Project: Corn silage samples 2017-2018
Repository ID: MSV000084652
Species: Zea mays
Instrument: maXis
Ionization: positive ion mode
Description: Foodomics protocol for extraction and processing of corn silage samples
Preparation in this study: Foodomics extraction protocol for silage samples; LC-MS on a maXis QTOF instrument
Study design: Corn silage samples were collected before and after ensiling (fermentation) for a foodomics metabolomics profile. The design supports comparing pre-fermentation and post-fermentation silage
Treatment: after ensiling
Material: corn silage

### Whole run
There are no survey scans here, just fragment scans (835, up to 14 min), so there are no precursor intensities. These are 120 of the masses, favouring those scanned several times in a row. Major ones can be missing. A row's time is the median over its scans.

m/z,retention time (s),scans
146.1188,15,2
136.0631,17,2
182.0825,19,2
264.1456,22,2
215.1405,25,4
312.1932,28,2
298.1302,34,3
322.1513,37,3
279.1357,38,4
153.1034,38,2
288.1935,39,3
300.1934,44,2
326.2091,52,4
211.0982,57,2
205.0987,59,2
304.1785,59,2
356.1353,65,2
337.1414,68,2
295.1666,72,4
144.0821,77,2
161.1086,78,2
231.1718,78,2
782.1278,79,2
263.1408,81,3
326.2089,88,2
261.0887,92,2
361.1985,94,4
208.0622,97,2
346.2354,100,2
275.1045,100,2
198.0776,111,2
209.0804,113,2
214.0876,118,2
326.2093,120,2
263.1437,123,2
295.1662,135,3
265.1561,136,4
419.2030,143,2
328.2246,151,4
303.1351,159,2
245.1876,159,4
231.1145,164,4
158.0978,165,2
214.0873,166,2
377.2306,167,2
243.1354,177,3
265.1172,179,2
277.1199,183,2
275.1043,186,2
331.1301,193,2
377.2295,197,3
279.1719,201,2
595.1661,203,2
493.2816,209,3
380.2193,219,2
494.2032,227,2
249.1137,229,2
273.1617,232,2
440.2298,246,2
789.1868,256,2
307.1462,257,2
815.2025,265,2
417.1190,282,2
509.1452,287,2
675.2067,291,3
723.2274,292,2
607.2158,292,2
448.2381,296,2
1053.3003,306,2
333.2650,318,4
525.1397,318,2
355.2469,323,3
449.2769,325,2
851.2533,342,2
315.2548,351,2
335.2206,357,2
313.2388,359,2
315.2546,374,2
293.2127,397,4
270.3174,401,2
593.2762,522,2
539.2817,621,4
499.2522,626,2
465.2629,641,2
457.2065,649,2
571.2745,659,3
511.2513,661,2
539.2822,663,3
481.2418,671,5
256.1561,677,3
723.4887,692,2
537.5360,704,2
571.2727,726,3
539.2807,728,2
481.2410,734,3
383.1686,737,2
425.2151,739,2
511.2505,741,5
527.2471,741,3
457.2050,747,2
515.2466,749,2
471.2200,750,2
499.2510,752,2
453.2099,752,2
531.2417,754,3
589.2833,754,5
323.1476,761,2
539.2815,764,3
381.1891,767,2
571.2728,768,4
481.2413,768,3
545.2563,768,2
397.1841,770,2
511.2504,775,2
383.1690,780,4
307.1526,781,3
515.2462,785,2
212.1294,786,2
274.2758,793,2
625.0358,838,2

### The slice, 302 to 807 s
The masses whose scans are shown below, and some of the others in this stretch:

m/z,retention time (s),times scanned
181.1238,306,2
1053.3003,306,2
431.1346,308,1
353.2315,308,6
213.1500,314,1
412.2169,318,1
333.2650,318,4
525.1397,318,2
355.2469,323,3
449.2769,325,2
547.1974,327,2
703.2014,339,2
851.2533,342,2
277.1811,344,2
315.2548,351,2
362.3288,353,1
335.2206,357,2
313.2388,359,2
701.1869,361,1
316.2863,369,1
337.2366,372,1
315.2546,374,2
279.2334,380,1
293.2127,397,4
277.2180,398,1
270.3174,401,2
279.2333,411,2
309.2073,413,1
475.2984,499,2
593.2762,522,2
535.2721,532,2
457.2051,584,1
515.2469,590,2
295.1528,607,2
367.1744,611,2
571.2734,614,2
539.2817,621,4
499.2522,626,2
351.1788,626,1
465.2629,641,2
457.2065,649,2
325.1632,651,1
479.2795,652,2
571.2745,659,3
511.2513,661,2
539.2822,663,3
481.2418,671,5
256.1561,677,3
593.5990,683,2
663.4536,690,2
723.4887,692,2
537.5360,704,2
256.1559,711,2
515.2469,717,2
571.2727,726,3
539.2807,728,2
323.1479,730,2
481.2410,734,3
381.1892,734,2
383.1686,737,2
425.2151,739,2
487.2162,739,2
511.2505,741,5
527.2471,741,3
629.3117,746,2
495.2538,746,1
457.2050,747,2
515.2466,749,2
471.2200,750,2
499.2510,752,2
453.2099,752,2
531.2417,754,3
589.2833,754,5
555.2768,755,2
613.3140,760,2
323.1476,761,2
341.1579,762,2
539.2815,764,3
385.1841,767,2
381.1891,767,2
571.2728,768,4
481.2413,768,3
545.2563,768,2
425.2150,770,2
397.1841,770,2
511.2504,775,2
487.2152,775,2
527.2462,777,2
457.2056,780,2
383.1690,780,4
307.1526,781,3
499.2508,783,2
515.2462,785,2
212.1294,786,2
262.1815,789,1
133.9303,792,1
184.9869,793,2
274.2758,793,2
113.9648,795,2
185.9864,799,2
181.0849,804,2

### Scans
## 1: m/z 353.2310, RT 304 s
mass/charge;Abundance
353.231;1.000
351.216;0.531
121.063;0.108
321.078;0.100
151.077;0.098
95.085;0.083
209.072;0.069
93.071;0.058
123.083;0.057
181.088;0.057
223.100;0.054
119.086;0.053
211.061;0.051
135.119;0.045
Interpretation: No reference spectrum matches. No formula scored well. By mass alone: 135.119 C10H15+, 93.071 C7H9+.

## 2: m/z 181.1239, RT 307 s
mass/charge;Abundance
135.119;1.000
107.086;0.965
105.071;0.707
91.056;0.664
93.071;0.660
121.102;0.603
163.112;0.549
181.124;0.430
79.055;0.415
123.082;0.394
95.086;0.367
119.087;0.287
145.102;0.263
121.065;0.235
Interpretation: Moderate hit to Dihydroactinidiolide, C1(=O)C=C2C(C)(C)CCCC2(C)O1; C11H16O2 as [M+H]+. The formula is firmer than the structure.
Assigned peaks: 181.124 = C11H17O2+ precursor; 163.112 = C11H15O+; 145.102 = C11H13+; 135.119 = C10H15+; 123.082 = C8H11O+; 121.102 = C9H13+; 121.065 = C8H9O+; 119.087 = C9H11+; 107.086 = C8H11+; 105.071 = C8H9+; 95.086 = C7H11+; 93.071 = C7H9+; 91.056 = C7H7+; 79.055 = C6H7+

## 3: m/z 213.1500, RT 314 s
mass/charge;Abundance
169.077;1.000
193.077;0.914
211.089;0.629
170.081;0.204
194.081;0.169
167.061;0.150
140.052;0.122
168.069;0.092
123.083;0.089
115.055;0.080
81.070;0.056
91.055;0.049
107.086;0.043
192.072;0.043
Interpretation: Best ion formula, uncertain: C12H21O3+. The call may need more than this one scan. Some main peaks are unassigned, so the spectrum may be mixed.

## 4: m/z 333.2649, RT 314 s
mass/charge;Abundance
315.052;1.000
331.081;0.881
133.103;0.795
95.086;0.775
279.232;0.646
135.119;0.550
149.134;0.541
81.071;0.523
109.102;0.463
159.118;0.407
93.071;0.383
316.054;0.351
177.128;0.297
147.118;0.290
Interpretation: Ion C18H37O5+, likely [M+H]+ of C18H36O5; structure open. Confidence 0.92.
Assigned peaks: 177.128 = C12H17O+; 159.118 = C12H15+; 149.134 = C11H17+; 147.118 = C11H15+; 135.119 = C10H15+; 133.103 = C10H13+; 109.102 = C8H13+; 95.086 = C7H11+; 93.071 = C7H9+; 81.071 = C6H9+

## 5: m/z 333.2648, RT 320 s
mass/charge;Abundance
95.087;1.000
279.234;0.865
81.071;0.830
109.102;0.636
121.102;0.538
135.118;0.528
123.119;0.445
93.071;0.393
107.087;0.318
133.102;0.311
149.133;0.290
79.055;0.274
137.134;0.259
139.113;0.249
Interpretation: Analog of 8-hydroxy-8-(3-octyloxiran-2-yl)octanoic acid (CCCCCCCCC1OC1C(O)CCCCCCC(=O)O); mass difference +18.0106, +H2O. (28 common, 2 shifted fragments) Ion formula C18H37O5+. Treat the relationship as a lead only.
Assigned peaks: 279.234 = C18H31O2+; 149.133 = C11H17+; 139.113 = C9H15O+; 137.134 = C10H17+; 135.118 = C10H15+; 123.119 = C9H15+; 121.102 = C9H13+; 109.102 = C8H13+; 107.087 = C8H11+; 95.087 = C7H11+; 93.071 = C7H9+; 81.071 = C6H9+; 79.055 = C6H7+

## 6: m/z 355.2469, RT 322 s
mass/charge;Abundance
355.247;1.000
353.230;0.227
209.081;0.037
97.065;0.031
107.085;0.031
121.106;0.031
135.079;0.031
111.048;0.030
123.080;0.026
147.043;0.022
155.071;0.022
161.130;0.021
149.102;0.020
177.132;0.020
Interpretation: Best ion formula, uncertain: C18H36NaO5+. Another ion of the same compound would help confirm this.

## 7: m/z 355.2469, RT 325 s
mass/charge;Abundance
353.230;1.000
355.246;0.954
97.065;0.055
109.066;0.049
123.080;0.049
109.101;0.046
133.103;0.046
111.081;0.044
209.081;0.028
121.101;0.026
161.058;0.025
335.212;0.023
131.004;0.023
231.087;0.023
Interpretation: Composition C18H36NaO5+; not identified further. Another ion of the same compound would help confirm this.

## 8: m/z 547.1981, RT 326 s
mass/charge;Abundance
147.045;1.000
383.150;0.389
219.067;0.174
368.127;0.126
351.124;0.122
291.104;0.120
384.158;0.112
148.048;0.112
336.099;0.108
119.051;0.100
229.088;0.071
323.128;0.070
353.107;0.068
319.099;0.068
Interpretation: Ion C31H31O9+, likely [M+H]+ of C31H30O9; structure open. Confidence 0.72.
Assigned peaks: 384.158 = C22H24O6+•; 383.150 = C22H23O6+; 368.127 = C21H20O6+•; 353.107 = C20H17O6+; 351.124 = C21H19O5+; 319.099 = C20H15O4+; 291.104 = C19H15O3+; 229.088 = C14H13O3+; 219.067 = C12H11O4+; 147.045 = C9H7O2+; 119.051 = C8H7O+

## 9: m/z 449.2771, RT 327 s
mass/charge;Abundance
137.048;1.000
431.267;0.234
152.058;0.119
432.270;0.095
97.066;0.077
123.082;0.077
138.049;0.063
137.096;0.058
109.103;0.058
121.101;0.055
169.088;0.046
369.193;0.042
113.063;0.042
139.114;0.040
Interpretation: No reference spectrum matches. No formula scored well. Precursor loses H2O to 431.267. By mass alone: 109.103 C8H13+.

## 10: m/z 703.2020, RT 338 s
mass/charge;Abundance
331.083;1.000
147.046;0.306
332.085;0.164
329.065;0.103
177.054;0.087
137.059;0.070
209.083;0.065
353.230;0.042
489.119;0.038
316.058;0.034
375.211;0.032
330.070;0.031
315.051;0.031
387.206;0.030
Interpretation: Best ion formula, uncertain: C37H35O14+. Confidence 0.51.
Assigned peaks: 353.230 = C27H29+; 331.083 = C17H15O7+; 209.083 = C11H13O4+; 147.046 = C9H7O2+

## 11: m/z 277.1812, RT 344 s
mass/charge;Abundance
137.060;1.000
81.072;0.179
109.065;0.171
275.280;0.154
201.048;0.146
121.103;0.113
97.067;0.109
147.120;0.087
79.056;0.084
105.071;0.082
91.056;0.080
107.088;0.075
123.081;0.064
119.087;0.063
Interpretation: Composition C17H25O3+; not identified further. Confidence 1.00.
Assigned peaks: 137.060 = C8H9O2+; 123.081 = C8H11O+; 121.103 = C9H13+; 119.087 = C9H11+; 109.065 = C7H9O+; 105.071 = C8H9+; 91.056 = C7H7+; 81.072 = C6H9+

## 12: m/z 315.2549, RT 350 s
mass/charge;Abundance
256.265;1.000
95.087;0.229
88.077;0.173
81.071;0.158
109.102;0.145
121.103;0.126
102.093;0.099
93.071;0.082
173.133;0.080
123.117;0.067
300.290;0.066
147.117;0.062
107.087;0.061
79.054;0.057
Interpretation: Ion C18H35O4+, likely [M+H]+ of C18H34O4; structure open. Some main peaks are unassigned, so the spectrum may be mixed.

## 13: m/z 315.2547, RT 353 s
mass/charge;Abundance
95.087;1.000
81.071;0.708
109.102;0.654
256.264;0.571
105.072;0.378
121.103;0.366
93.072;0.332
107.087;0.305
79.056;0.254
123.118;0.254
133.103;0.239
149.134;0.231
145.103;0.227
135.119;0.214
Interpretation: Ion C18H35O4+, likely [M+H]+ of C18H34O4; structure open. Confidence 0.83.
Assigned peaks: 149.134 = C11H17+; 145.103 = C11H13+; 135.119 = C10H15+; 133.103 = C10H13+; 123.118 = C9H15+; 121.103 = C9H13+; 109.102 = C8H13+; 107.087 = C8H11+; 105.072 = C8H9+; 95.087 = C7H11+; 93.072 = C7H9+; 81.071 = C6H9+; 79.056 = C6H7+
Possible structures for C18H34O4 [M+H]+ (probability): 18-hydroxy-(9,10)-epoxy-octadecanoate, O=C(O)CCCCCCCC1OC1CCCCCCCCO, p=11%; something else, p=89%

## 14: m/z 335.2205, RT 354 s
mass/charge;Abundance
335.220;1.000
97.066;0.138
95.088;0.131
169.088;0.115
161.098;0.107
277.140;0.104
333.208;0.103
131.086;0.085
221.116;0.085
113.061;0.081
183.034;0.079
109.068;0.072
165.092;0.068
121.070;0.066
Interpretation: Composition C18H32NaO4+; not identified further. Another ion of the same compound would help confirm this. Confidence 0.96.
Assigned peaks: 335.220 = C18H32NaO4+ precursor; 221.116 = C11H18NaO3+; 169.088 = C9H13O3+; 165.092 = C10H13O2+; 161.098 = C11H13O+; 131.086 = C10H11+; 113.061 = C6H9O2+; 97.066 = C6H9O+

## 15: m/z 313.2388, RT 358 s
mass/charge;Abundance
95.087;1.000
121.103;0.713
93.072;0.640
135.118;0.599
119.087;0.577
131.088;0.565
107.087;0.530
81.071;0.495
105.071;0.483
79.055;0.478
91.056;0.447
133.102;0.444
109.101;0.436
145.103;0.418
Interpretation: Level 3: related to the [M+H]+ ion of 11-deoxy Prostaglandin F1-beta, CCCCCC(O)C=CC1CCC(O)C1CCCCCCC(=O)O, with -C2H4 (-28.0313 Da). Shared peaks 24, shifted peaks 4. So [M+H]+ of C18H32O4. The scaffold is a hypothesis.
Assigned peaks: 135.118 = C10H15+; 133.102 = C10H13+; 131.088 = C10H11+; 121.103 = C9H13+; 119.087 = C9H11+; 109.101 = C8H13+; 107.087 = C8H11+; 105.071 = C8H9+; 95.087 = C7H11+; 93.072 = C7H9+; 91.056 = C7H7+; 81.071 = C6H9+; 79.055 = C6H7+

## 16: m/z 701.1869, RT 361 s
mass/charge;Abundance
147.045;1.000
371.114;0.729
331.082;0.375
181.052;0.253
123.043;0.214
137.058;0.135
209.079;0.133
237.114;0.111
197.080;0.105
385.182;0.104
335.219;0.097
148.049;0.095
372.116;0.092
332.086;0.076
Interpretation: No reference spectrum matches. No formula scored well.

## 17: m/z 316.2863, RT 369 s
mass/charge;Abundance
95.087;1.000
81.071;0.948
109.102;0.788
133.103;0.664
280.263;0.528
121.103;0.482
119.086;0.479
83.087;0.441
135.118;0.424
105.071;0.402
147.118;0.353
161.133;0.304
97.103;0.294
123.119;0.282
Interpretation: Composition C18H38NO3+; not identified further. Confidence 1.00.
Assigned peaks: 161.133 = C12H17+; 147.118 = C11H15+; 135.118 = C10H15+; 133.103 = C10H13+; 123.119 = C9H15+; 121.103 = C9H13+; 119.086 = C9H11+; 109.102 = C8H13+; 105.071 = C8H9+; 97.103 = C7H13+; 95.087 = C7H11+; 83.087 = C6H11+; 81.071 = C6H9+

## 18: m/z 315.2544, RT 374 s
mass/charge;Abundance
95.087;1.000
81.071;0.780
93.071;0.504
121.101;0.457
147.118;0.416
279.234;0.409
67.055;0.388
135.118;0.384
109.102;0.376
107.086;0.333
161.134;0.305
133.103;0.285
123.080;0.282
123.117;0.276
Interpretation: Ion C18H35O4+, likely [M+H]+ of C18H34O4; structure open. Confidence 0.86.
Assigned peaks: 279.234 = C18H31O2+; 161.134 = C12H17+; 147.118 = C11H15+; 135.118 = C10H15+; 133.103 = C10H13+; 123.117 = C9H15+; 121.101 = C9H13+; 109.102 = C8H13+; 107.086 = C8H11+; 95.087 = C7H11+; 93.071 = C7H9+; 81.071 = C6H9+; 67.055 = C5H7+
Possible structures for C18H34O4 [M+H]+ (probability): 18-hydroxy-(9,10)-epoxy-octadecanoate, O=C(O)CCCCCCCC1OC1CCCCCCCCO, p=11%; something else, p=89%

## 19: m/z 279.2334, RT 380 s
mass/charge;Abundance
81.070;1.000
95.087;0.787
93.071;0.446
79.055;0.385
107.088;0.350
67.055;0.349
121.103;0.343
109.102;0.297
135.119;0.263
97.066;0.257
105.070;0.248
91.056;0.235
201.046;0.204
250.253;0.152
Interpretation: Composition C18H31O2+; not identified further. Confidence 1.00.
Assigned peaks: 135.119 = C10H15+; 121.103 = C9H13+; 109.102 = C8H13+; 105.070 = C8H9+; 97.066 = C6H9O+; 95.087 = C7H11+; 93.071 = C7H9+; 91.056 = C7H7+; 81.070 = C6H9+; 79.055 = C6H7+; 67.055 = C5H7+

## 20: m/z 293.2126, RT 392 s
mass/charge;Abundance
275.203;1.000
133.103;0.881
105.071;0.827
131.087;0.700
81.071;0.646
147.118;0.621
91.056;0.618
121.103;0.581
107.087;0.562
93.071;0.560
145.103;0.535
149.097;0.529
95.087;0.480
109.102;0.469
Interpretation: Ion C18H29O3+, likely [M+H]+ of C18H28O3; structure open. Confidence 0.82.
Assigned peaks: 275.203 = C18H27O2+; 149.097 = C10H13O+; 147.118 = C11H15+; 145.103 = C11H13+; 133.103 = C10H13+; 131.087 = C10H11+; 121.103 = C9H13+; 109.102 = C8H13+; 107.087 = C8H11+; 105.071 = C8H9+; 95.087 = C7H11+; 93.071 = C7H9+; 91.056 = C7H7+; 81.071 = C6H9+
Possible structures for C18H28O3 [M+H]+ (probability): 10-OPDA, CCC=CCC1C=CC(=O)C1CCCCCCCC(=O)O, p=11%; 8-[3-oxo-2-[(E)-pent-2-enyl]cyclopenten-1-yl]octanoic acid, CCC=CCC1=C(CCCCCCCC(=O)O)CCC1=O, p=11%; something else, p=78%

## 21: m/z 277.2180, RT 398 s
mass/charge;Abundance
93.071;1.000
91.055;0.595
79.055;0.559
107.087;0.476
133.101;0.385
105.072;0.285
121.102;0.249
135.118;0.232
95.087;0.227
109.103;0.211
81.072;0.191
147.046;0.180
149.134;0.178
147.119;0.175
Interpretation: Composition C18H29O2+; not identified further. Confidence 1.00.
Assigned peaks: 149.134 = C11H17+; 147.119 = C11H15+; 135.118 = C10H15+; 121.102 = C9H13+; 109.103 = C8H13+; 107.087 = C8H11+; 95.087 = C7H11+; 93.071 = C7H9+; 91.055 = C7H7+; 79.055 = C6H7+

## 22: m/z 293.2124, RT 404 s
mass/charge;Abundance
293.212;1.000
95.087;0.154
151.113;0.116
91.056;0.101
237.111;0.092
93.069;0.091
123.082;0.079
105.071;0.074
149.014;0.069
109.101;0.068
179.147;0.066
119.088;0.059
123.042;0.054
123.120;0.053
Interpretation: Composition C18H29O3+; not identified further.

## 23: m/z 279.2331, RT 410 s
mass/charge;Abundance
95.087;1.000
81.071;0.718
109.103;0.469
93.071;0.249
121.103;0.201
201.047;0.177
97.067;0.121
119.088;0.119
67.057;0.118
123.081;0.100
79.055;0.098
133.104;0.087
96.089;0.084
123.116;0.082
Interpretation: Probably FA 18:3, C18H30O2, as [M+H]+. Confidence 0.79.
Assigned peaks: 123.081 = C8H11O+; 121.103 = C9H13+; 109.103 = C8H13+; 97.067 = C6H9O+; 95.087 = C7H11+; 93.071 = C7H9+; 81.071 = C6H9+; 79.055 = C6H7+

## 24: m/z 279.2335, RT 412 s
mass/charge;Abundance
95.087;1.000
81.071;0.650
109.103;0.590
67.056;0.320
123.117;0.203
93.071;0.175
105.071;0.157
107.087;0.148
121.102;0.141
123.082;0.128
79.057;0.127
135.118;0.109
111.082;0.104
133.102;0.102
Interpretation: Composition C18H31O2+; not identified further. Confidence 1.00.
Assigned peaks: 135.118 = C10H15+; 133.102 = C10H13+; 123.117 = C9H15+; 123.082 = C8H11O+; 121.102 = C9H13+; 111.082 = C7H11O+; 109.103 = C8H13+; 107.087 = C8H11+; 105.071 = C8H9+; 95.087 = C7H11+; 93.071 = C7H9+; 81.071 = C6H9+; 67.056 = C5H7+

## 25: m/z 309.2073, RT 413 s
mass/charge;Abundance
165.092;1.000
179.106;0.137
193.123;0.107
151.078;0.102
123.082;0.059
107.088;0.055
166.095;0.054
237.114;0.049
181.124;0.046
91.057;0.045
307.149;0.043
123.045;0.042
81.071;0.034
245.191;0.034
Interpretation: Ion C18H29O4+, likely [M+H]+ of C18H28O4; structure open. Confidence 0.92.
Assigned peaks: 237.114 = C13H17O4+; 193.123 = C12H17O2+; 181.124 = C11H17O2+; 165.092 = C10H13O2+; 151.078 = C9H11O2+; 123.082 = C8H11O+; 123.045 = C7H7O2+

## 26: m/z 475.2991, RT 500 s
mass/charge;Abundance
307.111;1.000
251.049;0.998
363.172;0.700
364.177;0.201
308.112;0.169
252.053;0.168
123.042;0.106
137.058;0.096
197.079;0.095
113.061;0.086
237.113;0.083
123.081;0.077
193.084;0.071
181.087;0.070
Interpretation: Ion C28H44O4P+, likely [M+H]+ of C28H43O4P; structure open. Confidence 0.87.
Assigned peaks: 307.111 = C16H20O4P+; 251.049 = C12H12O4P+; 123.081 = C8H11O+
Possible structures for C28H43O4P [M+H]+ (probability): bis(2,4-ditert-butylphenyl) hydrogen phosphate, CC(C)(C)c1ccc(OP(=O)(O)Oc2ccc(C(C)(C)C)cc2C(C)(C)C)c(C(C)(C)C)c1, p=44%; bis(2,6-ditert-butylphenyl) hydrogen phosphate, CC(C)(C)c1cccc(C(C)(C)C)c1OP(=O)(O)Oc1c(C(C)(C)C)cccc1C(C)(C)C, p=7%; bis(4-tert-butylphenyl) 2-ethylhexyl phosphate, CCCCC(CC)COP(=O)(Oc1ccc(C(C)(C)C)cc1)Oc1ccc(C(C)(C)C)cc1, p=4%; CC(C)(C)CC(C)(C)c1ccc(OP(=O)(O)Oc2ccc(C(C)(C)CC(C)(C)C)cc2)cc1, p=3%; something else, p=42%

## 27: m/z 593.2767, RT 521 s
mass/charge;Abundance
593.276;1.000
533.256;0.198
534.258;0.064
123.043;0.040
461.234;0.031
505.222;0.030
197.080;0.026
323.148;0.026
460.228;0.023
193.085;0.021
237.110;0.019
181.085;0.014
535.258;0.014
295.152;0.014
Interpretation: Best ion formula, uncertain: C32H42NaO9+. Confidence 0.55.
Assigned peaks: 593.276 = C32H42NaO9+ precursor; 533.256 = C30H38NaO7+; 505.222 = C28H34NaO7+; 461.234 = C27H34NaO5+; 295.152 = C23H19+; 197.080 = C8H14NaO4+; 193.085 = C9H14NaO3+; 181.085 = C8H14NaO3+; 123.043 = C5H8NaO2+

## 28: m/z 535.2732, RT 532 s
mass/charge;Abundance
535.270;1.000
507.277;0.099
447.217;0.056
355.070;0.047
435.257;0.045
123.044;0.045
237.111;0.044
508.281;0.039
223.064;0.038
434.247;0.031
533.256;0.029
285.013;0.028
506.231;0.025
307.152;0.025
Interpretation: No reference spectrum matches. No formula scored well. Precursor loses CO to 507.277.

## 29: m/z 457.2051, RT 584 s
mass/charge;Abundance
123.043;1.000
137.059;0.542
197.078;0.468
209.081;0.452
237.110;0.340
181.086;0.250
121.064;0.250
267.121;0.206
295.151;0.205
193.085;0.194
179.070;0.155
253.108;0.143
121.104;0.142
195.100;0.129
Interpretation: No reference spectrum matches. No formula scored well. Precursor loses C6H10O5 to 295.151.

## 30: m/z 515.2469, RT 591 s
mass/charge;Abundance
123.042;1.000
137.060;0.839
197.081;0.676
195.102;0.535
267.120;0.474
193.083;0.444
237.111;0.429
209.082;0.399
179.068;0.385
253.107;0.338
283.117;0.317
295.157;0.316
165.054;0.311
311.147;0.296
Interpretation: Ion C23H40NaO11+, likely [M+Na]+ of C23H40O11; structure open. Confidence 0.72.
Assigned peaks: 311.147 = C14H24NaO6+; 295.157 = C16H23O5+; 283.117 = C12H20NaO6+; 267.120 = C21H15+; 253.107 = C11H18NaO5+; 237.111 = C11H18NaO4+; 197.081 = C8H14NaO4+; 195.102 = C11H15O3+; 165.054 = C7H10NaO3+; 137.060 = C8H9O2+; 123.042 = C5H8NaO2+

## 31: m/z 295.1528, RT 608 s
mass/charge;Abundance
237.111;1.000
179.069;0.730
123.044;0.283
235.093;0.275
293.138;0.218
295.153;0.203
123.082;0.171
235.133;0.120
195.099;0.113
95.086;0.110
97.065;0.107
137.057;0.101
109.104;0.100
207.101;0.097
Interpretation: Best ion formula, uncertain: C12H19N6O3+. The call may need more than this one scan. Confidence 0.66.
Assigned peaks: 295.153 = C12H19N6O3+ precursor; 237.111 = C9H13N6O2+; 235.133 = C10H15N6O+; 207.101 = C8H11N6O+; 179.069 = C6H7N6O+; 123.082 = C8H11O+; 97.065 = C6H9O+; 95.086 = C7H11+
Possible structures for C12H18N6O3 [M+H]+ (probability): Puromycin aminonucleoside, CN(C)c1ncnc2c1ncn2C1OC(CO)C(N)C1O, p=52%; CN(C)c1ncnc2c1ncn2C1OC(CO)C(O)C1N, p=3%; something else, p=45%

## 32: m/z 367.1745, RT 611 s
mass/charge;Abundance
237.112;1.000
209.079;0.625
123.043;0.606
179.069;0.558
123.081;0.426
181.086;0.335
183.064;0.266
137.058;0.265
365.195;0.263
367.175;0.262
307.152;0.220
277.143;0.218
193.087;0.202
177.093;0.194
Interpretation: Best ion formula, uncertain: C17H28NaO7+. The call may need more than this one scan. Confidence 0.70.
Assigned peaks: 367.175 = C17H28NaO7+ precursor; 307.152 = C15H24NaO5+; 277.143 = C14H22NaO4+; 237.112 = C11H18NaO4+; 209.079 = C9H14NaO4+; 183.064 = C7H12NaO4+; 181.086 = C8H14NaO3+; 179.069 = C8H12NaO3+; 177.093 = C11H13O2+; 137.058 = C6H10NaO2+; 123.081 = C8H11O+; 123.043 = C5H8NaO2+

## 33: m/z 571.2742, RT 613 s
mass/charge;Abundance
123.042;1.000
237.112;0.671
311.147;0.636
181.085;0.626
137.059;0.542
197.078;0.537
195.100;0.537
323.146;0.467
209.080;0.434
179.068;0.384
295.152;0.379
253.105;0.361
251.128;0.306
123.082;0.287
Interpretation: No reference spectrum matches. No formula scored well. By mass alone: 123.082 C8H11O+.

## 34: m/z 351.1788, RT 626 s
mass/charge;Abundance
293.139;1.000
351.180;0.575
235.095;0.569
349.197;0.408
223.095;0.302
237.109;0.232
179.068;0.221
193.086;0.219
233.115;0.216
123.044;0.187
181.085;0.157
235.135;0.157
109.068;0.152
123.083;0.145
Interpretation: Ion C17H28NaO6+, likely [M+Na]+ of C17H28O6; structure open. Confidence 0.80.
Assigned peaks: 351.180 = C17H28NaO6+ precursor; 293.139 = C14H22NaO5+; 235.135 = C14H19O3+; 235.095 = C11H16NaO4+; 223.095 = C10H16NaO4+; 193.086 = C9H14NaO3+; 181.085 = C8H14NaO3+; 123.044 = C5H8NaO2+

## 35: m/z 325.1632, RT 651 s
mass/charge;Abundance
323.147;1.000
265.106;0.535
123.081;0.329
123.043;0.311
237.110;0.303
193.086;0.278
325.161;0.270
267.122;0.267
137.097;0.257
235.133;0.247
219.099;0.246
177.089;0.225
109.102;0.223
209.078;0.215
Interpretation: Best ion formula, uncertain: C15H26NaO6+. The call may need more than this one scan. Confidence 0.65.
Assigned peaks: 267.122 = C12H20NaO5+; 265.106 = C12H18NaO5+; 235.133 = C12H20NaO3+; 193.086 = C9H14NaO3+; 137.097 = C9H13O+; 123.081 = C8H11O+; 123.043 = C5H8NaO2+; 109.102 = C8H13+

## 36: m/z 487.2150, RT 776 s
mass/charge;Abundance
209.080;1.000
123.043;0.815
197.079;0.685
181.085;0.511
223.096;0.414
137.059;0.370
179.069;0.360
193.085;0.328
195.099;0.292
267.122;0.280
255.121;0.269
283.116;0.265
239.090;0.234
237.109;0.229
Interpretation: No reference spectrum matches. No formula scored well.

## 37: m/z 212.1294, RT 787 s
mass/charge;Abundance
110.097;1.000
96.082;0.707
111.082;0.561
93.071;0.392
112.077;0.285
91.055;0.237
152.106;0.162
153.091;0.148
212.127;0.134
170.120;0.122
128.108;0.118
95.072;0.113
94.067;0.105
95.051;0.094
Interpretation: Composition C11H18NO3+; not identified further. Confidence 0.99.
Assigned peaks: 170.120 = C9H16NO2+; 128.108 = C7H14NO+; 112.077 = C6H10NO+; 111.082 = C7H11O+; 110.097 = C7H12N+; 96.082 = C6H10N+; 95.051 = C6H7O+; 93.071 = C7H9+; 91.055 = C7H7+

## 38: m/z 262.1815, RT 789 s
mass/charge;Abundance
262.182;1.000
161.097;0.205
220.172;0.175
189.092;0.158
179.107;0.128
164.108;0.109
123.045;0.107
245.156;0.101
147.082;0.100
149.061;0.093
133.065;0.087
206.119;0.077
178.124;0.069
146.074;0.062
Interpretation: Composition C16H24NO2+; not identified further. Confidence 1.00.
Assigned peaks: 262.182 = C16H24NO2+ precursor; 245.156 = C16H21O2+; 220.172 = C14H22NO+; 206.119 = C12H16NO2+; 189.092 = C12H13O2+; 179.107 = C11H15O2+; 178.124 = C11H16NO+; 164.108 = C10H14NO+; 161.097 = C11H13O+; 149.061 = C9H9O2+; 147.082 = C10H11O+; 146.074 = C10H10O+•; 133.065 = C9H9O+; 123.045 = C7H7O2+

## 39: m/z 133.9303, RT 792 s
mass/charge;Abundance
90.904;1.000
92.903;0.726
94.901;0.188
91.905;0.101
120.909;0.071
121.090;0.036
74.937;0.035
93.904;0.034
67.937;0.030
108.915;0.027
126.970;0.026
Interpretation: Likely inorganic or metal-containing ion. Confidence 0.80.

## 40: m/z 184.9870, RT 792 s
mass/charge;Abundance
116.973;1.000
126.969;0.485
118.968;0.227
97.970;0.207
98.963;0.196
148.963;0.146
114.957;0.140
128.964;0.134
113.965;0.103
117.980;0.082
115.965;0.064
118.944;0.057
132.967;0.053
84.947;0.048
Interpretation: Likely inorganic or metal-containing ion. Confidence 0.80.

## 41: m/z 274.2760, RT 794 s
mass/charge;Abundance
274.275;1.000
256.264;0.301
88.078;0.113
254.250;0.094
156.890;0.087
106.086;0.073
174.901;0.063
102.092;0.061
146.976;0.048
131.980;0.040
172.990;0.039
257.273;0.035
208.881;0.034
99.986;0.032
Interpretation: Composition C16H36NO2+; not identified further.

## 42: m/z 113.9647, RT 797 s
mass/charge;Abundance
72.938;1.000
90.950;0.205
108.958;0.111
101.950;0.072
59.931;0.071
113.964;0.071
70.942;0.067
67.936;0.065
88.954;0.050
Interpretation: Likely iron adduct ion: FeC2H4NO+. Confidence 0.97.

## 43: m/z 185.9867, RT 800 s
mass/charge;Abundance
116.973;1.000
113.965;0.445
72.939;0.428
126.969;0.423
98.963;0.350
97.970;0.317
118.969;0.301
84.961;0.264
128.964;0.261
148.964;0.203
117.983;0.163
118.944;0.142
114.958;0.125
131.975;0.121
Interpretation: Likely iron adduct ion: FeC5H8NO3+. Confidence 0.93.

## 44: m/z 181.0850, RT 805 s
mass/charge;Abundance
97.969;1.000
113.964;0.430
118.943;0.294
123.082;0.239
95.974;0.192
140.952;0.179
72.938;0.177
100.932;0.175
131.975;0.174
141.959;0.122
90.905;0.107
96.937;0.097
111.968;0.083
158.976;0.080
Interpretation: Likely inorganic or metal-containing ion. Confidence 0.80.

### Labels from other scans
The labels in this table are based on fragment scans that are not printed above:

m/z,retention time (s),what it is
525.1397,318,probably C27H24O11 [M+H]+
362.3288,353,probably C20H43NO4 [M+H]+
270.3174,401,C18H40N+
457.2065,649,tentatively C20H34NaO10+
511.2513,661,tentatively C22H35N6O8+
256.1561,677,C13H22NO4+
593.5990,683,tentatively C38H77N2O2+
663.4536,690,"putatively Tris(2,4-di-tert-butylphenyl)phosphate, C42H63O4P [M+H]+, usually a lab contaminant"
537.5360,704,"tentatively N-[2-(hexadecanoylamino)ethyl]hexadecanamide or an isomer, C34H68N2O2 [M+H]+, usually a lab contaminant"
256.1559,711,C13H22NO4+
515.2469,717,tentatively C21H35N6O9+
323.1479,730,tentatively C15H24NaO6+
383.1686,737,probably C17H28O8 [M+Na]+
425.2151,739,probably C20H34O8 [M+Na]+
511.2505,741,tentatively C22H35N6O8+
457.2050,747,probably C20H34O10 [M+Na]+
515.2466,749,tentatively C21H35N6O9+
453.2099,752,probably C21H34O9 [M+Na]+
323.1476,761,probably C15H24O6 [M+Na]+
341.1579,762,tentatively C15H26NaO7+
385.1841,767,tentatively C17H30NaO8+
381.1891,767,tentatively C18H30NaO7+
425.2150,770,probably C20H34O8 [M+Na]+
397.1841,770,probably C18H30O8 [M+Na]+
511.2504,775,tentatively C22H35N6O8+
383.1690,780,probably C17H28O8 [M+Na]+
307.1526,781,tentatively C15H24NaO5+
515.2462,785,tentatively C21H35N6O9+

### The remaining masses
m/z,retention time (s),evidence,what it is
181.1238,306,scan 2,"tentatively Dihydroactinidiolide or an isomer, C11H16O2 [M+H]+"
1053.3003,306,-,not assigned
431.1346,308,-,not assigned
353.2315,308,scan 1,not assigned
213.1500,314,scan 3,tentatively C12H21O3+ (the spectrum may be mixed)
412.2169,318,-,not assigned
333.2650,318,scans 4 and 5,probably C18H36O5 [M+H]+
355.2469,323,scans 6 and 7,tentatively C18H36NaO5+
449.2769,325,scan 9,not assigned
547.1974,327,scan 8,probably C31H30O9 [M+H]+
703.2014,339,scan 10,tentatively C37H35O14+
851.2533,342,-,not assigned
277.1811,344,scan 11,C17H25O3+
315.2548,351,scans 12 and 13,probably C18H34O4 [M+H]+ (the spectrum may be mixed)
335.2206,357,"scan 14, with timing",probably [M+Na]+ of the molecule that gives 313.2388 (C18H32O4)
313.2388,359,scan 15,probably C18H32O4 [M+H]+
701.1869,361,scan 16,not assigned
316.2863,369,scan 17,C18H38NO3+
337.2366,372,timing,probably [M+Na]+ of the molecule that gives 315.2546 (C18H34O4)
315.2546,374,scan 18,probably C18H34O4 [M+H]+
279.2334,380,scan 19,C18H31O2+
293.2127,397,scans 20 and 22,probably C18H28O3 [M+H]+
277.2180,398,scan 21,C18H29O2+
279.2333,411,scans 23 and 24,"likely FA 18:3, C18H30O2 [M+H]+"
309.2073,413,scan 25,probably C18H28O4 [M+H]+
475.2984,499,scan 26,probably C28H43O4P [M+H]+
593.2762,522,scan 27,tentatively C32H42NaO9+
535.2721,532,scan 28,not assigned
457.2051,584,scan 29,not assigned
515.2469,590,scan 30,probably C23H40O11 [M+Na]+
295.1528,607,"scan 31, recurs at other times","tentatively C12H19N6O3+ (perhaps background, or a peak's tail)"
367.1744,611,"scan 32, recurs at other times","tentatively C17H28NaO7+ (perhaps background, or a peak's tail)"
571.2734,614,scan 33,not assigned
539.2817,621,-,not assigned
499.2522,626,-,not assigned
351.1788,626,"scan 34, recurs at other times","probably C17H28O6 [M+Na]+ (perhaps background, or a peak's tail)"
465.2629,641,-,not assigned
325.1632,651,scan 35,tentatively C15H26NaO6+
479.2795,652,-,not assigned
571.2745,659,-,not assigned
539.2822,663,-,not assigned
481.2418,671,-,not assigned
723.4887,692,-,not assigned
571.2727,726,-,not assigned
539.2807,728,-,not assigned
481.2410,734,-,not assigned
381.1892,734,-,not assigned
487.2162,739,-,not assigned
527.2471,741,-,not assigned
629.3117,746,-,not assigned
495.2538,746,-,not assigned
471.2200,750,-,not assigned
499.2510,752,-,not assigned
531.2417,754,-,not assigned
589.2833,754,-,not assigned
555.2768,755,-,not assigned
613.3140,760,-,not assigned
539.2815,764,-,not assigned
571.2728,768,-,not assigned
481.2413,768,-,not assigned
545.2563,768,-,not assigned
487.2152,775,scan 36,not assigned
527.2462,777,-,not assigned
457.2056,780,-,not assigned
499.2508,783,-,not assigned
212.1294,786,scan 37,C11H18NO3+
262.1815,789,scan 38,C16H24NO2+
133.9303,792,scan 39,probably an inorganic or metal-containing ion
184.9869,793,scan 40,probably an inorganic or metal-containing ion
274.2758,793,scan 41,probably C16H36NO2+
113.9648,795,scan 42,probably an iron adduct ion
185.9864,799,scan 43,probably an iron adduct ion
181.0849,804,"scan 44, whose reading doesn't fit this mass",not assigned

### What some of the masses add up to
- At 359 s, 2 masses probably come from one molecule, C18H32O4: 313.2388 [M+H]+ and 335.2206 [M+Na]+.
- At 374 s, 2 masses probably come from one molecule, C18H34O4: 315.2546 [M+H]+ and 337.2366 [M+Na]+.